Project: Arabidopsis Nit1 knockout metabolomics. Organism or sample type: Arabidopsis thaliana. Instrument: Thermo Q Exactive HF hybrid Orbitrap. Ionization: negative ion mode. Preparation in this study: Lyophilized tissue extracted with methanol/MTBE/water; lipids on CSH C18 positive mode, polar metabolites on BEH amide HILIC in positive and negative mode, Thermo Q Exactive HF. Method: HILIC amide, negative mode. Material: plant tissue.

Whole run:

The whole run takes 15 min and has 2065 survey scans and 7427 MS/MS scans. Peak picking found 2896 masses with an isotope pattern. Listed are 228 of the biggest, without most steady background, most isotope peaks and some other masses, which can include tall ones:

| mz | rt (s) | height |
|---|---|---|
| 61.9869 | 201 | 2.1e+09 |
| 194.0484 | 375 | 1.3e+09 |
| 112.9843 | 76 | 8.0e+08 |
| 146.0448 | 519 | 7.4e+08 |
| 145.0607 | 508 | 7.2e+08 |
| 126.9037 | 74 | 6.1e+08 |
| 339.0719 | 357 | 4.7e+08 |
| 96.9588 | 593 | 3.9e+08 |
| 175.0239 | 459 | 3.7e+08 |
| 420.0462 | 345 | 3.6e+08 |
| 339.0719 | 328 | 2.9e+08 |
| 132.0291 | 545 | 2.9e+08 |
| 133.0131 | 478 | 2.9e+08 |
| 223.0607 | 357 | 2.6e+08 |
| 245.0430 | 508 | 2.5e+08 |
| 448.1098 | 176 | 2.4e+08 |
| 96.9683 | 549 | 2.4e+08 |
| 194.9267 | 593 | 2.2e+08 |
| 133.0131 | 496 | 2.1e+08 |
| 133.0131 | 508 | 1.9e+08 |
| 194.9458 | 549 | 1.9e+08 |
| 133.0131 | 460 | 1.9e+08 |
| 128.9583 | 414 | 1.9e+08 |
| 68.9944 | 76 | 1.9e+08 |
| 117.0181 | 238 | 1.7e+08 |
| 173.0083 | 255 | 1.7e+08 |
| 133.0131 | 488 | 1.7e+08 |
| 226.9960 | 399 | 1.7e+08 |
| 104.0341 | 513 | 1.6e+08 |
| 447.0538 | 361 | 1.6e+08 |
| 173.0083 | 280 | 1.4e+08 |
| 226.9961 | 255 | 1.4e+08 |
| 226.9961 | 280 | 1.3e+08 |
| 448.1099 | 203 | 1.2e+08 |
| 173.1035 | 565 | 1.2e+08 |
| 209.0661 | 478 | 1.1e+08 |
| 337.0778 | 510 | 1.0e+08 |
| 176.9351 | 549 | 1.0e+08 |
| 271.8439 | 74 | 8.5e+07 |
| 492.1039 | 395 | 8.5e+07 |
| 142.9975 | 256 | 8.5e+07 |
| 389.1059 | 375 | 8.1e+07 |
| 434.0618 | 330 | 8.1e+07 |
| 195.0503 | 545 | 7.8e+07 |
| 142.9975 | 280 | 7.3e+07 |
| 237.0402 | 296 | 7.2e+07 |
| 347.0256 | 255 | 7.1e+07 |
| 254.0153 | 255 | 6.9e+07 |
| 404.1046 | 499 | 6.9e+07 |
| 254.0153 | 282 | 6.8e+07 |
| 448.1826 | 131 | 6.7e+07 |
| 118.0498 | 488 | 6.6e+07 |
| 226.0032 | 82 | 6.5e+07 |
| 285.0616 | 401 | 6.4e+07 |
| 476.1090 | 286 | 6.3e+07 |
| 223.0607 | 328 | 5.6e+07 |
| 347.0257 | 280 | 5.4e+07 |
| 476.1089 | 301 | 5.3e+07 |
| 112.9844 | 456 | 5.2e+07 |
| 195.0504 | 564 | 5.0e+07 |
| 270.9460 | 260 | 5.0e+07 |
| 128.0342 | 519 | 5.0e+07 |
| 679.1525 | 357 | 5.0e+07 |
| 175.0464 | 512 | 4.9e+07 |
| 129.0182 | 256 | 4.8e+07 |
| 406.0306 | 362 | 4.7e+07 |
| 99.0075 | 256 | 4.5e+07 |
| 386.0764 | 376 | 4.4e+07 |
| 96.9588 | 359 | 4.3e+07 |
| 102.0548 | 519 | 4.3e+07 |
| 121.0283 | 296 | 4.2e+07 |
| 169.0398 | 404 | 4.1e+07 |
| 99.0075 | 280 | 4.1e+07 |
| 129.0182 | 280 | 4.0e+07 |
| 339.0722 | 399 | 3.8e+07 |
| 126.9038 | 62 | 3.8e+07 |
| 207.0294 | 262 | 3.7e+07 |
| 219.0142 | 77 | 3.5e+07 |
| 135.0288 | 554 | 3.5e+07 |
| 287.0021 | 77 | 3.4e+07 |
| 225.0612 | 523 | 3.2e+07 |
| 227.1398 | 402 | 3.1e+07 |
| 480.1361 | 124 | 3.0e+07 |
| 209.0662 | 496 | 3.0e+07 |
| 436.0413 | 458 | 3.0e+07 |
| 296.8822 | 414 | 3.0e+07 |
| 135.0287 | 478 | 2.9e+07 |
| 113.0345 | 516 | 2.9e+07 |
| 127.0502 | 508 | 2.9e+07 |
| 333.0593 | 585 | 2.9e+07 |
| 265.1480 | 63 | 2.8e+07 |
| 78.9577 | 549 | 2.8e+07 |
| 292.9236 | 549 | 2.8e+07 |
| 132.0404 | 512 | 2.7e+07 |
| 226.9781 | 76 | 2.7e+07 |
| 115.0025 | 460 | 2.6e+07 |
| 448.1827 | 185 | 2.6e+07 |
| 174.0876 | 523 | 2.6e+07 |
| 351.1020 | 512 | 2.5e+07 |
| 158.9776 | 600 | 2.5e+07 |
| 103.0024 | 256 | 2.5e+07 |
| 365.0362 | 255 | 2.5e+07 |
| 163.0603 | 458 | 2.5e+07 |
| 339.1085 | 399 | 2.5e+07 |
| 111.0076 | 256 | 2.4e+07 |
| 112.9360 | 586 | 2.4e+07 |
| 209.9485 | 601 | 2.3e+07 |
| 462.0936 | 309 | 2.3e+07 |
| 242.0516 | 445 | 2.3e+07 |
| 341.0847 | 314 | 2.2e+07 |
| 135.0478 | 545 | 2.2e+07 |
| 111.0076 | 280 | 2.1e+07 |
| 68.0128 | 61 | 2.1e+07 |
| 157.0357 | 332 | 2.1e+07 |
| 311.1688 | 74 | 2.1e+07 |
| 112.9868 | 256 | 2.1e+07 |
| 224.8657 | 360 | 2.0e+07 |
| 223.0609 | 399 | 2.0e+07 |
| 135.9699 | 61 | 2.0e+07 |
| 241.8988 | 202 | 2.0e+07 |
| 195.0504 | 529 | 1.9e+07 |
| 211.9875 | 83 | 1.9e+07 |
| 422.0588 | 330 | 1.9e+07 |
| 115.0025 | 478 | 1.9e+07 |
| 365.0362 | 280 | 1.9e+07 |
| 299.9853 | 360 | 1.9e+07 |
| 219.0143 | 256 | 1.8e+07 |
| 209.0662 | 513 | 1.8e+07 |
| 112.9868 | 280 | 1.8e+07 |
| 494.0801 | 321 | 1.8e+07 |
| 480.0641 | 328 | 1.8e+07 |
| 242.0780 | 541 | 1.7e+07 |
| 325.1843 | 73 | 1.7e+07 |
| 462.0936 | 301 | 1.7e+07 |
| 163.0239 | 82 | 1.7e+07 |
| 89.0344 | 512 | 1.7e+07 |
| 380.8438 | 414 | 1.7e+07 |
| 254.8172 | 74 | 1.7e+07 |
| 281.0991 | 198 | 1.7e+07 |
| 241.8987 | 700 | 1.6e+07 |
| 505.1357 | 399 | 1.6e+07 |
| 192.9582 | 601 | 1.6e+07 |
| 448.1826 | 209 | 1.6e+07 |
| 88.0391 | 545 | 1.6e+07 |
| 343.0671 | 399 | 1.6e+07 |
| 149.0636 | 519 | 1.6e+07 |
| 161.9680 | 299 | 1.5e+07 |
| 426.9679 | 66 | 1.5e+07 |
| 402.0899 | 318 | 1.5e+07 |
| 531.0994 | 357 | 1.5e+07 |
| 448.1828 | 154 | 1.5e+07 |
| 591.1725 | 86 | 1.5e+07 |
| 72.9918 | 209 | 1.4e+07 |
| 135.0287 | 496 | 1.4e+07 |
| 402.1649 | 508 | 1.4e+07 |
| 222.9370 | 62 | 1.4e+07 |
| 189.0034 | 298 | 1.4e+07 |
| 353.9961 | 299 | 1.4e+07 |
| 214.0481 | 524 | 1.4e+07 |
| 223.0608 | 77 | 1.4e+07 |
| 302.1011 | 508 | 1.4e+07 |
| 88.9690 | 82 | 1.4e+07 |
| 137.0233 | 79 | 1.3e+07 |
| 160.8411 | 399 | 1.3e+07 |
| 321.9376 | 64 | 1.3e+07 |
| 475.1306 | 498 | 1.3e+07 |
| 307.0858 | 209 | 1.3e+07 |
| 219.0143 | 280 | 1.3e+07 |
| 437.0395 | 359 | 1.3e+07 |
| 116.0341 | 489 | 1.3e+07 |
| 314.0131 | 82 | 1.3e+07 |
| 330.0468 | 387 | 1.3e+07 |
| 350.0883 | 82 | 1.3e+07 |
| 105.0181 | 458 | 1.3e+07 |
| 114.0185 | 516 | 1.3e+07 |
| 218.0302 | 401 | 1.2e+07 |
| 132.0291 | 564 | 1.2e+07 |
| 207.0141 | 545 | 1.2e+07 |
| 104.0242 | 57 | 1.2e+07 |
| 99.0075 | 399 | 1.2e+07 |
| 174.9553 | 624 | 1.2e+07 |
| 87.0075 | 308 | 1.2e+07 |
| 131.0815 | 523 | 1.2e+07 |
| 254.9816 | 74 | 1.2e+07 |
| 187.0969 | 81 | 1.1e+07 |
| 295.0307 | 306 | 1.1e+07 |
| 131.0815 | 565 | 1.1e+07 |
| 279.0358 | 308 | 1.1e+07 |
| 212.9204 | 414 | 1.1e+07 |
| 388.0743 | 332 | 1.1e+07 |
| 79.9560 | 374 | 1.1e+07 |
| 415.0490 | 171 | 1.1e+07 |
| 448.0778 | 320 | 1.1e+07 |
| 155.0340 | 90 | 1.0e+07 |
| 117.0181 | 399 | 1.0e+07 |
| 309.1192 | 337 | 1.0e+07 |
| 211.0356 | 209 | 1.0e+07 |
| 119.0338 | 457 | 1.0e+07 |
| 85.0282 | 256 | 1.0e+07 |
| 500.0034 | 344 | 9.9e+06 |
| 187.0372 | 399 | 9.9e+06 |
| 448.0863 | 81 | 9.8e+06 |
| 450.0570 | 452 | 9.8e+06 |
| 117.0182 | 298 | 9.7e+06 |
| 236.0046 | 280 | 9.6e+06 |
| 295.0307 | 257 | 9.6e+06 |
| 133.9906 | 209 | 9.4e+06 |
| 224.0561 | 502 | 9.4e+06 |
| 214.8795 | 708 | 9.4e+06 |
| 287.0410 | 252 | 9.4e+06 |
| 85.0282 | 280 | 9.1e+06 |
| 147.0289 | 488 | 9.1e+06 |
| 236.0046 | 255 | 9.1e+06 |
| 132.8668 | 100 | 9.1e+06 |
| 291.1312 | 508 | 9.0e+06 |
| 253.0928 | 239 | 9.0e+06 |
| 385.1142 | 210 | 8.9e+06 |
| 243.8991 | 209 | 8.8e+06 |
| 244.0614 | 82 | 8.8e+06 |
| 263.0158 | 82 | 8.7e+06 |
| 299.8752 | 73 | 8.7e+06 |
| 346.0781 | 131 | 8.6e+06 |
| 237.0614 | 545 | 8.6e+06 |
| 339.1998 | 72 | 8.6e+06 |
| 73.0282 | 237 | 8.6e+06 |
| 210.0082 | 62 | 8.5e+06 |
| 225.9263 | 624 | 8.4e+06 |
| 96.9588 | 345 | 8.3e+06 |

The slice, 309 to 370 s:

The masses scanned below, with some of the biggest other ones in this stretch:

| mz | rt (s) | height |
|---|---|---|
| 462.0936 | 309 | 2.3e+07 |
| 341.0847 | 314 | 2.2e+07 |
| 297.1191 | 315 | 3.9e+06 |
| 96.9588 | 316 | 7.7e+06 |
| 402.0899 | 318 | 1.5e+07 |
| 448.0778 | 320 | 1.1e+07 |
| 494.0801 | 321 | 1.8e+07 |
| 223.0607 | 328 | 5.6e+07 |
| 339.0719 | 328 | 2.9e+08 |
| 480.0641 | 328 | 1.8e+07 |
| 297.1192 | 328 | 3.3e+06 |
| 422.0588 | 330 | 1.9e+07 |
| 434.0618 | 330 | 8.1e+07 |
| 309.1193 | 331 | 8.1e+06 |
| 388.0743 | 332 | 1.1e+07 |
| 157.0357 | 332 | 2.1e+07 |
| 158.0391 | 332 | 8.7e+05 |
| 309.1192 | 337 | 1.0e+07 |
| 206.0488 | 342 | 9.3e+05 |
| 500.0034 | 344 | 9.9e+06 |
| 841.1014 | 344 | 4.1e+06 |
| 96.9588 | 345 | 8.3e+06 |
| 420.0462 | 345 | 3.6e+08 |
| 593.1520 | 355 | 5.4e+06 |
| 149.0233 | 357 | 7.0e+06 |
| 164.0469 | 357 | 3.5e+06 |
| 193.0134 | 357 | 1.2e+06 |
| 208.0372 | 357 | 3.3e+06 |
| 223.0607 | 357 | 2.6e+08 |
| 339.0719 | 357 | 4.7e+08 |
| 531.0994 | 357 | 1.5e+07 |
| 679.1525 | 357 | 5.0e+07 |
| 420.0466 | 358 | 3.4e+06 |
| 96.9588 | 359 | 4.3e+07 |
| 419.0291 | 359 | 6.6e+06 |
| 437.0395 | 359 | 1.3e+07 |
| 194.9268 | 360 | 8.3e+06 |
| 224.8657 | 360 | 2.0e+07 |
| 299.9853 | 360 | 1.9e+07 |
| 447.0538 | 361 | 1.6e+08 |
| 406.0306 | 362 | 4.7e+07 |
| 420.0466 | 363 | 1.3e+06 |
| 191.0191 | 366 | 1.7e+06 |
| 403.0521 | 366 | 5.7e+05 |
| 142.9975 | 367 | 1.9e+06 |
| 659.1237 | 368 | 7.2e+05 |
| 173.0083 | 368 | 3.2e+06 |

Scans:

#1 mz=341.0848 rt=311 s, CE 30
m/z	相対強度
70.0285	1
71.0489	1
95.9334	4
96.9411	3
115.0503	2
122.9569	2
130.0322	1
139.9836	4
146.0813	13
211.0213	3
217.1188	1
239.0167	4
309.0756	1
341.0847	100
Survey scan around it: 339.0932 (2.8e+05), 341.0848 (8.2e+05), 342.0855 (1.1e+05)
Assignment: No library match. Formula: undetermined. Small ions: 146.0813 C6H12NO3-, 70.0285 C3H4NO-.

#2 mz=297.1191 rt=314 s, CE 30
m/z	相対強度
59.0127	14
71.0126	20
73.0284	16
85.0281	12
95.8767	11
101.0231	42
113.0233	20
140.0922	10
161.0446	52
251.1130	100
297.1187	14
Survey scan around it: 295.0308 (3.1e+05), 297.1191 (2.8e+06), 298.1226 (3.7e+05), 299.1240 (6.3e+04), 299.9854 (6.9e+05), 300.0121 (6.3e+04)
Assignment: Composition C11H21O9-; not identified further.
Peak formulas, by exact mass: 297.1187: precursor | 251.1130: C10H19O7- (CH2O2 lost) | 161.0446: C6H9O5- (C5H12O4 lost) | 113.0233: C5H5O3- | 101.0231: C4H5O3- (C7H16O6 lost) | 85.0281: C4H5O2- | 73.0284: C3H5O2- | 71.0126: C3H3O2- | 59.0127: C2H3O2-

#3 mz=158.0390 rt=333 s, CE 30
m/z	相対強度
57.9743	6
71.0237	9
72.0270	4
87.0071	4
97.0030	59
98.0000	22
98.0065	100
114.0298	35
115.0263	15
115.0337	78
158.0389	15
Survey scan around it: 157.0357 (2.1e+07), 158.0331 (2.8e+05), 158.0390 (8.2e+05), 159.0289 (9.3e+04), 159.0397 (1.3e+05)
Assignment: Tentative composition C4H5N4O3-. The selected precursor is its M+1 isotope peak.

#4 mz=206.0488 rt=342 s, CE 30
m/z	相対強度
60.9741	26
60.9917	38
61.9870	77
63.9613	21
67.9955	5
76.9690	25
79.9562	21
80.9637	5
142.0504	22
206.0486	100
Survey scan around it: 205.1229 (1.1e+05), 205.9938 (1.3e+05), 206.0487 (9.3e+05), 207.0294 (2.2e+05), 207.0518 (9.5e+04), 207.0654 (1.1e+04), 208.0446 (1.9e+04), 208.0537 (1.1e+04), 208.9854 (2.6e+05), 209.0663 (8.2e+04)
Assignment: Tentative composition C7H12NO4S-.
Peak formulas, by exact mass: 206.0486: precursor | 142.0504: C6H8NO3- (CH4OS lost) | 80.9637: HO3S- (C7H11NO lost) | 76.9690: CHO2S- (C6H11NO2 lost) | 60.9917: CHO3- (C6H11NOS lost) | 60.9741: CHOS- (C6H11NO3 lost)

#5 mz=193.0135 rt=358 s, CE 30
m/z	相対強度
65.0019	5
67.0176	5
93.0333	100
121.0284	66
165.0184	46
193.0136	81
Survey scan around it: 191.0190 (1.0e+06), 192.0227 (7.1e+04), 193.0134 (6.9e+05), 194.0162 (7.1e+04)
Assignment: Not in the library, but it fragments like 5,7-Dihydroxy-6-methylphthalide (Cc1c(O)cc2c(c1O)C(=O)OC2) offset by +13.9793 = +O -H2. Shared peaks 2, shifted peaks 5. That gives C9H6O5 ([M-H]-). The link is tentative.
Peak formulas, by exact mass: 193.0136: precursor | 165.0184: C8H5O4- (CO lost) | 121.0284: C7H5O2- (C2O3 lost) | 93.0333: C6H5O- (C3O4 lost) | 65.0019: C4HO- (C5H4O4 lost)

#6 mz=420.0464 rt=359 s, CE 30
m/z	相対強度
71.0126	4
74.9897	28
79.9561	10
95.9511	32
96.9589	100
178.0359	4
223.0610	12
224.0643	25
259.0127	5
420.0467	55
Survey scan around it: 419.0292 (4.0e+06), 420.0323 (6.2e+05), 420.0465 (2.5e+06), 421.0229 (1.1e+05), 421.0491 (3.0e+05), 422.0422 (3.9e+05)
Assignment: C12H23NO9S3, seen as [M-H]-. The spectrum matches 4-Methylthiobutyl glucosinolate, CSCCCCC(=NOS(=O)(=O)O)SC1OC(CO)C(O)C(O)C1O (MSI level 2).
Peak formulas, by exact mass: 420.0467: precursor | 178.0359: C6H12NOS2- | 96.9589: HO4S- hydrogen sulfate | 74.9897: C2H3OS-

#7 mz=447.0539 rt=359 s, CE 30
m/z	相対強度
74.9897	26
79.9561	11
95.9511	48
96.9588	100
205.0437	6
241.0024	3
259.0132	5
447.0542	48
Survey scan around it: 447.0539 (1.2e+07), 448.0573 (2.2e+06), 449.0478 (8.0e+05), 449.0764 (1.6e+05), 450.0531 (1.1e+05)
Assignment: C16H20N2O9S2, seen as [M-H]-. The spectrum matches Indolylmethyl glucosinolate, O=S(=O)(O)ON=C(Cc1c[nH]c2ccccc12)SC1OC(CO)C(O)C(O)C1O (MSI level 2). (Organooxygen compounds).
Peak formulas, by exact mass: 447.0542: precursor | 205.0437: C6H9N2O6- | 96.9588: HO4S- hydrogen sulfate | 74.9897: C2H3OS-

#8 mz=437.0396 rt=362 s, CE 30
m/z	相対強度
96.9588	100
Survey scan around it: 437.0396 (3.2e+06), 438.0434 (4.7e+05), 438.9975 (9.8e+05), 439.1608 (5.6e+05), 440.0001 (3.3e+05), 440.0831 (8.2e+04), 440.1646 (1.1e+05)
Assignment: Composition C15H17O13S-; not identified further. This ion alone may not settle the call.
Peak formulas, by exact mass: 96.9588: HO4S-

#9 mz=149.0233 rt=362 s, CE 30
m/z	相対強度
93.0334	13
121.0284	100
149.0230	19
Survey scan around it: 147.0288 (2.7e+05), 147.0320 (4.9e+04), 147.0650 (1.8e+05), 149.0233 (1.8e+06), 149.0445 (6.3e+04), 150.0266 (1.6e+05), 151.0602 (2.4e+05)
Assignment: Tentative composition C8H5O3-.
Peak formulas, by exact mass: 149.0230: precursor | 121.0284: C7H5O2- (CO lost) | 93.0334: C6H5O- (C2O2 lost)

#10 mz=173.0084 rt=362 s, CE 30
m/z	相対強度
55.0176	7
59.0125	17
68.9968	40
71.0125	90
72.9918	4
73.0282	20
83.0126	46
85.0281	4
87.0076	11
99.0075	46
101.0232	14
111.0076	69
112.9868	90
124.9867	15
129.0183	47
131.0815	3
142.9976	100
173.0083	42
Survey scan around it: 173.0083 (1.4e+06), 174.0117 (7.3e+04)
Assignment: Neutral formula C6H6O6 ([M-H]-); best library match Dehydroascorbic acid, SMILES O=C1OC(C(O)CO)C(=O)C1=O.
Peak formulas, by exact mass: 173.0083: precursor | 142.9976: C5H3O5- (CH2O lost) | 129.0183: C5H5O4- (CO2 lost) | 112.9868: C4HO4- (C2H4O2 lost) | 111.0076: C5H3O3- (CH2O3 lost) | 99.0075: C4H3O3- (C2H2O3 lost) | 87.0076: C3H3O3- (C3H2O3 lost) | 85.0281: C4H5O2- (C2O4 lost) | 83.0126: C4H3O2- (C2H2O4 lost) | 73.0282: C3H5O2- (C3O4 lost) | 72.9918: C2HO3- (C4H4O3 lost) | 71.0125: C3H3O2- (C3H2O4 lost) | 68.9968: C3HO2- (C3H4O4 lost) | 59.0125: C2H3O2- acetate or sugar cross-ring ion | 55.0176: C3H3O- (C3H2O5 lost)

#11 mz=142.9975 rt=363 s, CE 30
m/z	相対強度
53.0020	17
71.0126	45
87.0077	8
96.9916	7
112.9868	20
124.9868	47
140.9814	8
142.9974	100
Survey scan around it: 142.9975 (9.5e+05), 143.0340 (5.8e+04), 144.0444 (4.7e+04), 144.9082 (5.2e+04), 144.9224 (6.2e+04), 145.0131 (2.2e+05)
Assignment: Composition C5H3O5-; not identified further.
Peak formulas, by exact mass: 142.9974: precursor | 112.9868: C4HO4- (CH2O lost) | 96.9916: C4HO3- (CH2O2 lost) | 87.0077: C3H3O3- (C2O2 lost) | 71.0126: C3H3O2- (C2O3 lost) | 53.0020: C3HO- (C2H2O4 lost)

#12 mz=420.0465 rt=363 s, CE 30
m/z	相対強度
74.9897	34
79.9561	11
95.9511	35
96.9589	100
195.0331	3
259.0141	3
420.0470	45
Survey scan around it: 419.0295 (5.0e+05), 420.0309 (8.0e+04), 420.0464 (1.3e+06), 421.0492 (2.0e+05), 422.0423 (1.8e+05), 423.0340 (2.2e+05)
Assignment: [M-H]- of 4-Methylthiobutyl glucosinolate (C12H23NO9S3); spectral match. CSCCCCC(=NOS(=O)(=O)O)SC1OC(CO)C(O)C(O)C1O.
Peak formulas, by exact mass: 420.0470: precursor | 96.9589: HO4S- hydrogen sulfate | 74.9897: C2H3OS-

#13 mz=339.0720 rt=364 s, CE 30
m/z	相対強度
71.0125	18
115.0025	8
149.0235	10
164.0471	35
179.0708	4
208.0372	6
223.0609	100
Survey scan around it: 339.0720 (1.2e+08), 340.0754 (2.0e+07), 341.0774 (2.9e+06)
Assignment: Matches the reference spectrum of Sinapoyl malate. Formula C15H16O9, ion [M-H]-, structure COc1cc(C=CC(=O)OC(CC(=O)O)C(=O)O)cc(OC)c1O. Compound class: Phenylpropanoids and polyketides > Cinnamic acids and derivatives.
Peak formulas, by exact mass: 179.0708: C10H11O3- (C5H4O6 lost) | 164.0471: C9H8O3-• | 149.0235: C8H5O3- (C7H10O6 lost) | 115.0025: C4H3O4- | 71.0125: C3H3O2-

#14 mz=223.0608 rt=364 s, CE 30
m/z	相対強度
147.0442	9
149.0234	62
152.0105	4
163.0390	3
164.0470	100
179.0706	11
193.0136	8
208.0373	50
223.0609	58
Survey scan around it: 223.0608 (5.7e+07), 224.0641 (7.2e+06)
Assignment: Putatively Sinapic acid (C11H12O5, [M-H]-): COc1cc(C=CC(=O)O)cc(OC)c1O. Class: Phenylpropanoids and polyketides > Cinnamic acids and derivatives.
Peak formulas, by exact mass: 223.0609: precursor | 208.0373: C10H8O5-• | 193.0136: C9H5O5- (C2H6 lost) | 179.0706: C10H11O3- (CO2 lost) | 164.0470: C9H8O3-• | 163.0390: C9H7O3- coumarate | 149.0234: C8H5O3- (C3H6O2 lost)

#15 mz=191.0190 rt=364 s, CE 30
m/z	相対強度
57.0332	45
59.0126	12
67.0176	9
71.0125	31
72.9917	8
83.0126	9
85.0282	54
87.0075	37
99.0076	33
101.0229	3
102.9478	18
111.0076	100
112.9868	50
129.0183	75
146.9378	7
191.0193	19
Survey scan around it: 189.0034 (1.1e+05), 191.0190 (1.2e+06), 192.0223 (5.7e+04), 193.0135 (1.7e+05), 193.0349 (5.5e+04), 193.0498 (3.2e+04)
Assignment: Composition C6H7O7-; not identified further.
Peak formulas, by exact mass: 191.0193: precursor | 129.0183: C5H5O4- (CH2O3 lost) | 112.9868: C4HO4- (C2H6O3 lost) | 111.0076: C5H3O3- (CH4O4 lost) | 99.0076: C4H3O3- (C2H4O4 lost) | 87.0075: C3H3O3- (C3H4O4 lost) | 85.0282: C4H5O2- (C2H2O5 lost) | 83.0126: C4H3O2- (C2H4O5 lost) | 72.9917: C2HO3- (C4H6O4 lost) | 71.0125: C3H3O2- (C3H4O5 lost) | 67.0176: C4H3O- (C2H4O6 lost) | 59.0126: C2H3O2- (C4H4O5 lost) | 57.0332: C3H5O- (C3H2O6 lost)

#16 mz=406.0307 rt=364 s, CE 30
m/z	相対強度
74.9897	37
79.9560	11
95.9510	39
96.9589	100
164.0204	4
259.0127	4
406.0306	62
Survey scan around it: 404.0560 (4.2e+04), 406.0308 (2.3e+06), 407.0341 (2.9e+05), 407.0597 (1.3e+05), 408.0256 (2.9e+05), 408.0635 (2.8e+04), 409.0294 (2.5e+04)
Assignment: Level 2: 3-Methylthio-n-propyl glucosinolate | C11H21NO9S3 | [M-H]- | CSCCCC(=NOS(=O)(=O)O)SC1OC(CO)C(O)C(O)C1O. Belongs to Organic oxygen compounds > Organooxygen compounds.
Peak formulas, by exact mass: 406.0306: precursor | 259.0127: C7H15O4S3- (C4H5NO5 lost) | 164.0204: C5H10NOS2- | 96.9589: HO4S- hydrogen sulfate | 74.9897: C2H3OS-

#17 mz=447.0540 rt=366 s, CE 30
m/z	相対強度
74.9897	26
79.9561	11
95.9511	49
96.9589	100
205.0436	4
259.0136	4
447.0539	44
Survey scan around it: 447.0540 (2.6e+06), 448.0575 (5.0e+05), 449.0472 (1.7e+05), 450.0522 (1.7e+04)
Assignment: Indolylmethyl glucosinolate, C16H20N2O9S2, [M-H]-, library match (level 2). SMILES C1(CO)OC(SC(Cc2c[nH]c3ccccc23)=NOS(=O)(=O)O)C(O)C(O)C1O. Compound class: Organooxygen compounds.
Peak formulas, by exact mass: 447.0539: precursor | 96.9589: HO4S- hydrogen sulfate | 74.9897: C2H3OS-

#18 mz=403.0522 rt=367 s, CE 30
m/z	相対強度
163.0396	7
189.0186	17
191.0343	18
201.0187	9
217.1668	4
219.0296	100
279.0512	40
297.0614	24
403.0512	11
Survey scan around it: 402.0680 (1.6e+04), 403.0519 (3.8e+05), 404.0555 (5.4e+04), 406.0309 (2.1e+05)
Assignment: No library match. Candidate ion formulas, none certain: C14H16N2O10P-, score 0.18.

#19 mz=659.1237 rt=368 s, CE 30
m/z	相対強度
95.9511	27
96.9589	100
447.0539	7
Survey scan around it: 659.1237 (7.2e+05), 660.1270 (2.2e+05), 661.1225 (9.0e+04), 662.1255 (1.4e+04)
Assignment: Reads as inorganic or metal-containing ion.

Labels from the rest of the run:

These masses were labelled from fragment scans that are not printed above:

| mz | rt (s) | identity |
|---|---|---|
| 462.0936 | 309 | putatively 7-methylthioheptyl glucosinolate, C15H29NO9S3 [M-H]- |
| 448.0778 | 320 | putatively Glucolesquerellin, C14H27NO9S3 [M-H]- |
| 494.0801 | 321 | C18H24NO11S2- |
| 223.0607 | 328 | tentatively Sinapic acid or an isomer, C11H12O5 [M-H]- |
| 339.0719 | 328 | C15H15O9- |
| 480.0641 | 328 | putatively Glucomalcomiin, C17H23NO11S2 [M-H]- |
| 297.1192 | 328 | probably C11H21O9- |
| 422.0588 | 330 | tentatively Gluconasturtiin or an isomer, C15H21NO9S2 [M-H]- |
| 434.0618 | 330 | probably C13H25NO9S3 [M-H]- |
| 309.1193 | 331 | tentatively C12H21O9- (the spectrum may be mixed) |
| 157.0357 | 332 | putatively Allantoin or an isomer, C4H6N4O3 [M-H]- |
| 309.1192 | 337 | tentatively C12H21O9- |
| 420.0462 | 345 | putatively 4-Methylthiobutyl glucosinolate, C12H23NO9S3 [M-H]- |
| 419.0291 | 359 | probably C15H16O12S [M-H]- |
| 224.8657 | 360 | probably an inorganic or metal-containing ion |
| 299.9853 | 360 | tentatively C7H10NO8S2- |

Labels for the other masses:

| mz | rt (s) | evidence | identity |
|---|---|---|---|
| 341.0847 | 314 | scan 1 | unknown |
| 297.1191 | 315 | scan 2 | C11H21O9- |
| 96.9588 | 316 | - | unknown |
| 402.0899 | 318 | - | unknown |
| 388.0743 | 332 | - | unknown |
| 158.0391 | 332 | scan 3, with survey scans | probably an isotope peak of 157.0357 |
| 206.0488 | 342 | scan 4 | tentatively C7H12NO4S- |
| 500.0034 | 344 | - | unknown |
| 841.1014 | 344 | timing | probably [2M-H]- of the molecule that gives 420.0462 (putatively 4-Methylthiobutyl glucosinolate) |
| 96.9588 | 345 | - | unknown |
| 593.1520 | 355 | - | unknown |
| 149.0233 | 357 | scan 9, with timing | C8H5O3-, probably an in-source fragment of the molecule that gives 223.0607 (putatively Sinapic acid) |
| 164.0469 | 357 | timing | probably an in-source fragment of the molecule that gives 339.0719 (putatively Sinapoyl malate) |
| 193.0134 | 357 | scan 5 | probably C9H6O5 [M-H]- |
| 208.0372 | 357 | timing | probably an in-source fragment of the molecule that gives 223.0607 (putatively Sinapic acid) |
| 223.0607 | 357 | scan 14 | putatively Sinapic acid, C11H12O5 [M-H]- |
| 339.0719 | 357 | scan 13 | putatively Sinapoyl malate, C15H16O9 [M-H]- |
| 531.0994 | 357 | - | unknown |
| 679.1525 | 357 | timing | probably [2M-H]- of the molecule that gives 339.0719 (putatively Sinapoyl malate) |
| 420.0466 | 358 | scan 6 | putatively 4-Methylthiobutyl glucosinolate, C12H23NO9S3 [M-H]- |
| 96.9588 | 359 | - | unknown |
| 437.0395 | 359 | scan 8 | probably C15H17O13S- |
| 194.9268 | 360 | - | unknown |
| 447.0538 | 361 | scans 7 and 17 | putatively Indolylmethyl glucosinolate, C16H20N2O9S2 [M-H]- |
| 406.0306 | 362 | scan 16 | putatively 3-Methylthio-n-propyl glucosinolate, C11H21NO9S3 [M-H]- |
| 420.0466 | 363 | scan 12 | putatively 4-Methylthiobutyl glucosinolate, C12H23NO9S3 [M-H]- |
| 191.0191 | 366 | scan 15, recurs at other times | C6H7O7- (perhaps background, or a peak's tail) |
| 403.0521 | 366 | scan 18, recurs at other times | unknown (perhaps background, or a peak's tail) |
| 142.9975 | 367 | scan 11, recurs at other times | C5H3O5- (perhaps background, or a peak's tail) |
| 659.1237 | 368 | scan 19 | probably an inorganic or metal-containing ion |
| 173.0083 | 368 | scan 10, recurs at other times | putatively Dehydroascorbic acid, C6H6O6 [M-H]- (perhaps background, or a peak's tail) |

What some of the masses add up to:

- At 345 s, 2 masses probably come from one molecule, putatively 4-Methylthiobutyl glucosinolate (C12H23NO9S3): 420.0462 [M-H]- and 841.1014 [2M-H]-.
- At 357 s, 3 masses probably come from one molecule, putatively Sinapoyl malate (C15H16O9): 339.0719 [M-H]-, 679.1525 [2M-H]- and 164.0469 fragment.
- At 357 s, 3 masses probably come from one molecule, putatively Sinapic acid (C11H12O5): 223.0607 [M-H]-, 149.0233 fragment and 208.0372 fragment.